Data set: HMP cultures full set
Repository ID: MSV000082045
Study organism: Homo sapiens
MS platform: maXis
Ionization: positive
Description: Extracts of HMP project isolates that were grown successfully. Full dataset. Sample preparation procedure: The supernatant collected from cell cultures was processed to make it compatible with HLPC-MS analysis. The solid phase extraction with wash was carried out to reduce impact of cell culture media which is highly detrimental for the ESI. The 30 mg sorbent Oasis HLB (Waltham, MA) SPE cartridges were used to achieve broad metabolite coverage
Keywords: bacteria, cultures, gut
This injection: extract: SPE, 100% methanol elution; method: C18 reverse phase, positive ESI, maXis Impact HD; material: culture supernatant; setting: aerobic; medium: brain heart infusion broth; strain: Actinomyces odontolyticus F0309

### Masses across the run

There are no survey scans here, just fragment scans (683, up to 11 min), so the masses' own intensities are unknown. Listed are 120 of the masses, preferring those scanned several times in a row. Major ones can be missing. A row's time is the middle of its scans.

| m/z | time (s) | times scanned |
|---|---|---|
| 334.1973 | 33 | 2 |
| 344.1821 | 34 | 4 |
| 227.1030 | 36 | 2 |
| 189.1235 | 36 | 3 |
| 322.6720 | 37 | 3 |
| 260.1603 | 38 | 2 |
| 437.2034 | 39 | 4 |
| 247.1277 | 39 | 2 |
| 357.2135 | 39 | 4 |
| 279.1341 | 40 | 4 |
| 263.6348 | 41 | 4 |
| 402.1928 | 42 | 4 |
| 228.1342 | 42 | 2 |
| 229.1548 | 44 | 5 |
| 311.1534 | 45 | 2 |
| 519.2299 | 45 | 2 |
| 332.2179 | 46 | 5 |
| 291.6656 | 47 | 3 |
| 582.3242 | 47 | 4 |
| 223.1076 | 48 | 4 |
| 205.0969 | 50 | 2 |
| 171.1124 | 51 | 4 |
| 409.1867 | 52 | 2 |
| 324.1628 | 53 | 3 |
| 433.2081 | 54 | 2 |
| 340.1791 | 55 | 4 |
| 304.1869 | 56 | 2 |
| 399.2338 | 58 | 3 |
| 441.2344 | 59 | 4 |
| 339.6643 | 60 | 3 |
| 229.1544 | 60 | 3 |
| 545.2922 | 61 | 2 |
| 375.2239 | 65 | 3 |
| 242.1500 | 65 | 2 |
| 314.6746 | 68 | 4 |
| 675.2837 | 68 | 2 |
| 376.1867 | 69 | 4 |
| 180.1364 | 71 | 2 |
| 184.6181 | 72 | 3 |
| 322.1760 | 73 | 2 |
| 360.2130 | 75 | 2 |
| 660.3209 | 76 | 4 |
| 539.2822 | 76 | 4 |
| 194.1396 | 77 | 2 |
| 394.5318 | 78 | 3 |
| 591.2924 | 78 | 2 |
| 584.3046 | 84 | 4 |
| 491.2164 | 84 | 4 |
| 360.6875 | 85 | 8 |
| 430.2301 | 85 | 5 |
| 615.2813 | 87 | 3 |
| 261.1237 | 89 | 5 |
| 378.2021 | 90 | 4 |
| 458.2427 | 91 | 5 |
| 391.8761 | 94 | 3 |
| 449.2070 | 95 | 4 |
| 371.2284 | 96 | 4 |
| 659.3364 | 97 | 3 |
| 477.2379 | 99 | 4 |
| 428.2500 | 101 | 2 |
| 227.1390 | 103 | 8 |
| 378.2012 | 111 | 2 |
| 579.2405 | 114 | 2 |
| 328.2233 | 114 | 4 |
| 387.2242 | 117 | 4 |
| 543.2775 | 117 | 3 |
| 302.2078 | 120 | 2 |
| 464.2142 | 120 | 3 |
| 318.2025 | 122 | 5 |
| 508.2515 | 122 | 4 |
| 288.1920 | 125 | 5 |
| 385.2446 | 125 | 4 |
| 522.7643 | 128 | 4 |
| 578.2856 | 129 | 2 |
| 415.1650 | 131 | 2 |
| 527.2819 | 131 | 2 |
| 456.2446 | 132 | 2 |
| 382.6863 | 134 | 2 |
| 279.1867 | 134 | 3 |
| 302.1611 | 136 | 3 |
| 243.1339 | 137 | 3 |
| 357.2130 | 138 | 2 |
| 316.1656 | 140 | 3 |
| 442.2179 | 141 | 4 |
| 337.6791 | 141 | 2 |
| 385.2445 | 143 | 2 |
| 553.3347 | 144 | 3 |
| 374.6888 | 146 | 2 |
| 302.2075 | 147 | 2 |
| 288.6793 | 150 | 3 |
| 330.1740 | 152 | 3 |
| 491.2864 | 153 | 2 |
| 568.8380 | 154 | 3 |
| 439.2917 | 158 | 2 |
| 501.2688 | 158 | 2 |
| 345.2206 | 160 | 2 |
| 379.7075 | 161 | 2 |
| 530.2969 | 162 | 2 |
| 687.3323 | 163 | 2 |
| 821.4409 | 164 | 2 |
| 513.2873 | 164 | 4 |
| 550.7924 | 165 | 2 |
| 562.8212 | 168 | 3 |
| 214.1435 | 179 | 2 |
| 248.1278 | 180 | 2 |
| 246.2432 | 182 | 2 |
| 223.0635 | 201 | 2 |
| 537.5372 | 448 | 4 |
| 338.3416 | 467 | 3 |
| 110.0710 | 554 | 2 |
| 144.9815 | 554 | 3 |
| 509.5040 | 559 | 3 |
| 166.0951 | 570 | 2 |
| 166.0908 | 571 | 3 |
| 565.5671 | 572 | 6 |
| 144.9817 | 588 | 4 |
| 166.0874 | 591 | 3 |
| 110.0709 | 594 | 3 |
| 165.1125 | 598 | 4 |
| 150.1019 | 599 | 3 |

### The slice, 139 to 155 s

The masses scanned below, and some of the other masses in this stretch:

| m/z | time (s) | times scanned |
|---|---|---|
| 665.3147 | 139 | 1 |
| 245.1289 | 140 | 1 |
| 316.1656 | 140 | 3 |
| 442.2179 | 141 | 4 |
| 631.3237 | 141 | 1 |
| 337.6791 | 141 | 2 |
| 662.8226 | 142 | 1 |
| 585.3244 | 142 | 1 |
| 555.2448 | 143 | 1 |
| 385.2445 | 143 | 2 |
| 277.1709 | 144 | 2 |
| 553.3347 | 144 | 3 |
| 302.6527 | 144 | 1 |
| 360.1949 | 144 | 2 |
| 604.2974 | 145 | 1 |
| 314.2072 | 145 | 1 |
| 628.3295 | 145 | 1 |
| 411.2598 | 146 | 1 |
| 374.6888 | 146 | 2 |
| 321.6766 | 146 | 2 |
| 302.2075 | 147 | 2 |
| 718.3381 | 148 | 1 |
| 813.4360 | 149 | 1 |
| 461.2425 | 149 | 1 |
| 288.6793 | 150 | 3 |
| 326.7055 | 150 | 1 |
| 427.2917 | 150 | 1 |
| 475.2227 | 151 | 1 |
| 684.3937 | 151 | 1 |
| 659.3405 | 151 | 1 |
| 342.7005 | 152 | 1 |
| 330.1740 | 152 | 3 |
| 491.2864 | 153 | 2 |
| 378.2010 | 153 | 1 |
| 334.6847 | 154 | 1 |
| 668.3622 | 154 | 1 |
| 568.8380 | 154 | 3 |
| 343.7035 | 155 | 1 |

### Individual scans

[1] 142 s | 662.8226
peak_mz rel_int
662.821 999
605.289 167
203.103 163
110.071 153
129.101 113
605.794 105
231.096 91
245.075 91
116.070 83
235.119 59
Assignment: Small ions: 116.070 C5H10NO2+. Formula: undetermined. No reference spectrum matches.

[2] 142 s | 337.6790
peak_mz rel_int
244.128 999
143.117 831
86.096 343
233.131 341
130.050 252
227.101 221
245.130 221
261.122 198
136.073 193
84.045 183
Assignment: Small ions: 130.050 C5H8NO3+, 86.096 C5H12N+, 84.045 C4H6NO+. Formula: undetermined. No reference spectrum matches.

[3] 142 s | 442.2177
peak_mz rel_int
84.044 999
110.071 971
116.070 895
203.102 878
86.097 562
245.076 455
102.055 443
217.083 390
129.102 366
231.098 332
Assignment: Small ions: 116.070 C5H10NO2+, 102.055 C4H8NO2+, 86.097 C5H12N+, 84.044 C4H6NO+. Ranked ion formulas (unconfirmed): C20H32N3O8+ 0.13. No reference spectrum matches.

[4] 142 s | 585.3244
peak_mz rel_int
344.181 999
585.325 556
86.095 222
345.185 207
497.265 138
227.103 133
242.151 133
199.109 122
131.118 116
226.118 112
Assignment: Ion C26H45N6O9+, likely [M+H]+ of C26H44N6O9; structure open.
Peak assignments:
- 86.095: C5H12N+
- 131.118: C6H15N2O+
- 199.109: C9H15N2O3+
- 226.118: C10H16N3O3+
- 344.181: C15H26N3O6+
- 497.265: C26H35N5O5+•
- 585.325: precursor

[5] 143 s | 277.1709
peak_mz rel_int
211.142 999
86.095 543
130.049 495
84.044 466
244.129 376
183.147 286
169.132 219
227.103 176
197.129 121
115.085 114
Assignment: Small ions: 86.095 C5H12N+, 84.044 C4H6NO+. Formula: undetermined. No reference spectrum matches.

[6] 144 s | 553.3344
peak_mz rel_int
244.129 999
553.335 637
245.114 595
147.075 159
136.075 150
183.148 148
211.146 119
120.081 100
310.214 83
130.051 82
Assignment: Tentatively CC(C)CC(N)C(=O)N1CCCC1C(=O)NC(C(=O)N1CCCC1C(=O)NC(CCC(N)=O)C(=O)O)C(C)C or a related isomer (C26H44N6O7, [M+H]+).
Peak assignments:
- 120.081: C8H10N+
- 136.075: C8H10NO+
- 147.075: C5H11N2O3+
- 183.148: C10H19N2O+
- 211.146: C16H19+
- 244.129: C10H18N3O4+
- 553.335: precursor

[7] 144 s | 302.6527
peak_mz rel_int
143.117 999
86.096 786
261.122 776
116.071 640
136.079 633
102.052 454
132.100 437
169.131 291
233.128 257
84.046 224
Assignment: Small ions: 86.096 C5H12N+. Formula: undetermined. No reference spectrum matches.

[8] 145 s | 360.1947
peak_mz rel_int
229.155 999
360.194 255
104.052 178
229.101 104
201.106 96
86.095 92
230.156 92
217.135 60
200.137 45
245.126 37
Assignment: Ion C16H30N3O4S+, likely [M+H]+ of C16H29N3O4S; structure open.
Peak assignments:
- 104.052: C4H10NS+
- 200.137: C9H18N3O2+
- 201.106: C9H17N2OS+
- 217.135: C10H21N2OS+
- 229.101: C10H17N2O2S+
- 229.155: C11H21N2O3+
- 360.194: precursor
Candidates for C16H29N3O4S [M+H]+, with the chance of each:
- Met-Pro-Ile, CCC(C)C(NC(=O)C1CCCN1C(=O)C(N)CCSC)C(=O)O, p=0.26
- Met-Pro-Leu, CSCCC(N)C(=O)N1CCCC1C(=O)NC(CC(C)C)C(=O)O, p=0.21
- something else, p=0.53

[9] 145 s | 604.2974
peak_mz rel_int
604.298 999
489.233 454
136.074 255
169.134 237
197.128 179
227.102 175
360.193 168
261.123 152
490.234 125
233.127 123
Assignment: Likely beta-casochemotide-1, CC(C)C(NC(=O)C1CCCN1C(=O)C(N)Cc1ccc(O)cc1)C(=O)NC(CCC(=O)O)C(=O)N1CCCC1C(=O)O or a close isomer (C29H41N5O9, [M+H]+). Class: Polypeptides.
Peak assignments:
- 169.134: C9H17N2O+
- 197.128: C10H17N2O2+
- 227.102: C10H15N2O4+
- 233.127: C13H17N2O2+
- 261.123: C14H17N2O3+
- 489.233: C24H33N4O7+
- 490.234: C28H32N3O5+
- 604.298: precursor

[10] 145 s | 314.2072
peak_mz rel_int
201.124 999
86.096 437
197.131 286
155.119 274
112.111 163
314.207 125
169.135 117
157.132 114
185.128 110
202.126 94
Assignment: Ion formula C15H28N3O4+; adduct and structure open. Class: Carboxylic acids and derivatives. This scan alone may not settle the call.
Peak assignments:
- 86.096: C5H12N+
- 112.111: C7H14N+
- 185.128: C9H17N2O2+
- 201.124: C9H17N2O3+
- 314.207: precursor

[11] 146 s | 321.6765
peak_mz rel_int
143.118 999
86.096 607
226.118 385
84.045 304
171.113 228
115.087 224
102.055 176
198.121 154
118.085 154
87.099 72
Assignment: Small ions: 118.085 C5H12NO2+, 115.087 C5H11N2O+, 102.055 C4H8NO2+, 86.096 C5H12N+, 84.045 C4H6NO+. Formula: undetermined. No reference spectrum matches.

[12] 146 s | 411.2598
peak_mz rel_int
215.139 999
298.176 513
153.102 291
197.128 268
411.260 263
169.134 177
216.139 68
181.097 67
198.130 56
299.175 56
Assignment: Ion C20H35N4O5+, likely [M+H]+ of C20H34N4O5; structure open.
Peak assignments:
- 153.102: C8H13N2O+
- 169.134: C9H17N2O+
- 181.097: C9H13N2O2+
- 197.128: C10H17N2O2+
- 215.139: C10H19N2O3+
- 216.139: C14H18NO+
- 298.176: C14H24N3O4+
- 299.175: C18H23N2O2+
- 411.260: precursor

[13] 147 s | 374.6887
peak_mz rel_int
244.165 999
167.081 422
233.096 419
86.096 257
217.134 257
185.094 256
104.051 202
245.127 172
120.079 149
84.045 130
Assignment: Small ions: 86.096 C5H12N+, 84.045 C4H6NO+. Formula: undetermined. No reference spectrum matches.

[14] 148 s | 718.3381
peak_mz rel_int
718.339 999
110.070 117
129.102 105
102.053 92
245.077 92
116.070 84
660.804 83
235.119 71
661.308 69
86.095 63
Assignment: Small ions: 116.070 C5H10NO2+, 86.095 C5H12N+. Formula: undetermined. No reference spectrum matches.

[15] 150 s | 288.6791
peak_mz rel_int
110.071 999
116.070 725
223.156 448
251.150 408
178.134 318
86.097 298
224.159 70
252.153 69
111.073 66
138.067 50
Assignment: Small ions: 86.097 C5H12N+. Formula: undetermined. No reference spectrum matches.

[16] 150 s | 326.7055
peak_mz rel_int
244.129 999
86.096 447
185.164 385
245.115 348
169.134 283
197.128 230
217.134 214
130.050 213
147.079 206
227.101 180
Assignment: Small ions: 86.096 C5H12N+. Formula: undetermined. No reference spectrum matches.

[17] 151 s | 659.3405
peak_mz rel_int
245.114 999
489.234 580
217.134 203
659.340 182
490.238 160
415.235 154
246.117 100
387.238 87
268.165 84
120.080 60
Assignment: Likely CC(NC(=O)C(N)C(C)C)C(=O)N1CCCC1C(=O)NC(Cc1ccccc1)C(=O)N1CCCC1C(=O)NC(CCC(=O)O)C(=O)O or a close isomer (C32H46N6O9, [M+H]+).
Peak assignments:
- 120.080: C8H10N+
- 217.134: C13H17N2O+
- 268.165: C13H22N3O3+
- 659.340: precursor

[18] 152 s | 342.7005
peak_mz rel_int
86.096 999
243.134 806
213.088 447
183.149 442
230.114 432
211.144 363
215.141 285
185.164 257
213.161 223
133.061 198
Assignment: Small ions: 86.096 C5H12N+. Formula: undetermined. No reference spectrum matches.

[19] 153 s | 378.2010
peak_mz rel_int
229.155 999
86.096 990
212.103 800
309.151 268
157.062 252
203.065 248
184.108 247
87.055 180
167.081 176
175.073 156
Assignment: Reads as magnesium adduct ion (MgC18H30N2O5+).

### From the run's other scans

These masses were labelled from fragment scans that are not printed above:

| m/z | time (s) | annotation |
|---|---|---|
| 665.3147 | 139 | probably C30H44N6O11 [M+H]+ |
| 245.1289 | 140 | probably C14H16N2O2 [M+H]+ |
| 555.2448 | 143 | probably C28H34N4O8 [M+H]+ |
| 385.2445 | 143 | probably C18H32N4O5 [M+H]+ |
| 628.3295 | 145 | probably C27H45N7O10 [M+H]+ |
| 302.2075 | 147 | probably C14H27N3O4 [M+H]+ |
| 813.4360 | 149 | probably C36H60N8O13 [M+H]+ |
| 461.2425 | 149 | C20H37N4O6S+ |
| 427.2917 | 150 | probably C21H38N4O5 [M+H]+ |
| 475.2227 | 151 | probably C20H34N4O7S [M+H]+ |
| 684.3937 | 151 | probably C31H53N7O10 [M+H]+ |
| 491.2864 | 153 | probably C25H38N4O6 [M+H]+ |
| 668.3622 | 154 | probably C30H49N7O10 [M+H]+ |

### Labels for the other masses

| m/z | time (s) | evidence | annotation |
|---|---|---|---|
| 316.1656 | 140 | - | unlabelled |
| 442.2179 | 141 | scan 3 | unlabelled |
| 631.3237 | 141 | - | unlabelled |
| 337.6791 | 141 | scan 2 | unlabelled |
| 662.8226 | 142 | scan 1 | unlabelled |
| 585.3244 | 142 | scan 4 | probably C26H44N6O9 [M+H]+ |
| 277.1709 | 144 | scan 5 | unlabelled |
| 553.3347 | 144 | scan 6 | tentatively CC(C)CC(N)C(=O)N1CCCC1C(=O)NC(C(=O)N1CCCC1C(=O)NC(CCC(N)=O)C(=O)O)C(C)C or an isomer, C26H44N6O7 [M+H]+ |
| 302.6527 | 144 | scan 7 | unlabelled |
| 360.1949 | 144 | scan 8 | probably C16H29N3O4S [M+H]+ |
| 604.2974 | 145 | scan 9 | likely beta-casochemotide-1 or an isomer, C29H41N5O9 [M+H]+ |
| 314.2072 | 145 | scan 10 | probably C15H28N3O4+ |
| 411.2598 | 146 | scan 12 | probably C20H34N4O5 [M+H]+ |
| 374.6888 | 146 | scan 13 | unlabelled |
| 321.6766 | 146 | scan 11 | unlabelled |
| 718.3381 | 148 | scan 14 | unlabelled |
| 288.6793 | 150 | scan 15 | unlabelled |
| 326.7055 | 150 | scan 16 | unlabelled |
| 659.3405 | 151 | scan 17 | likely CC(NC(=O)C(N)C(C)C)C(=O)N1CCCC1C(=O)NC(Cc1ccccc1)C(=O)N1CCCC1C(=O)NC(CCC(=O)O)C(=O)O or an isomer, C32H46N6O9 [M+H]+ |
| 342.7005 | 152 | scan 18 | unlabelled |
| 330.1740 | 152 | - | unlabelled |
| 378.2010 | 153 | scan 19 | probably a magnesium adduct ion |
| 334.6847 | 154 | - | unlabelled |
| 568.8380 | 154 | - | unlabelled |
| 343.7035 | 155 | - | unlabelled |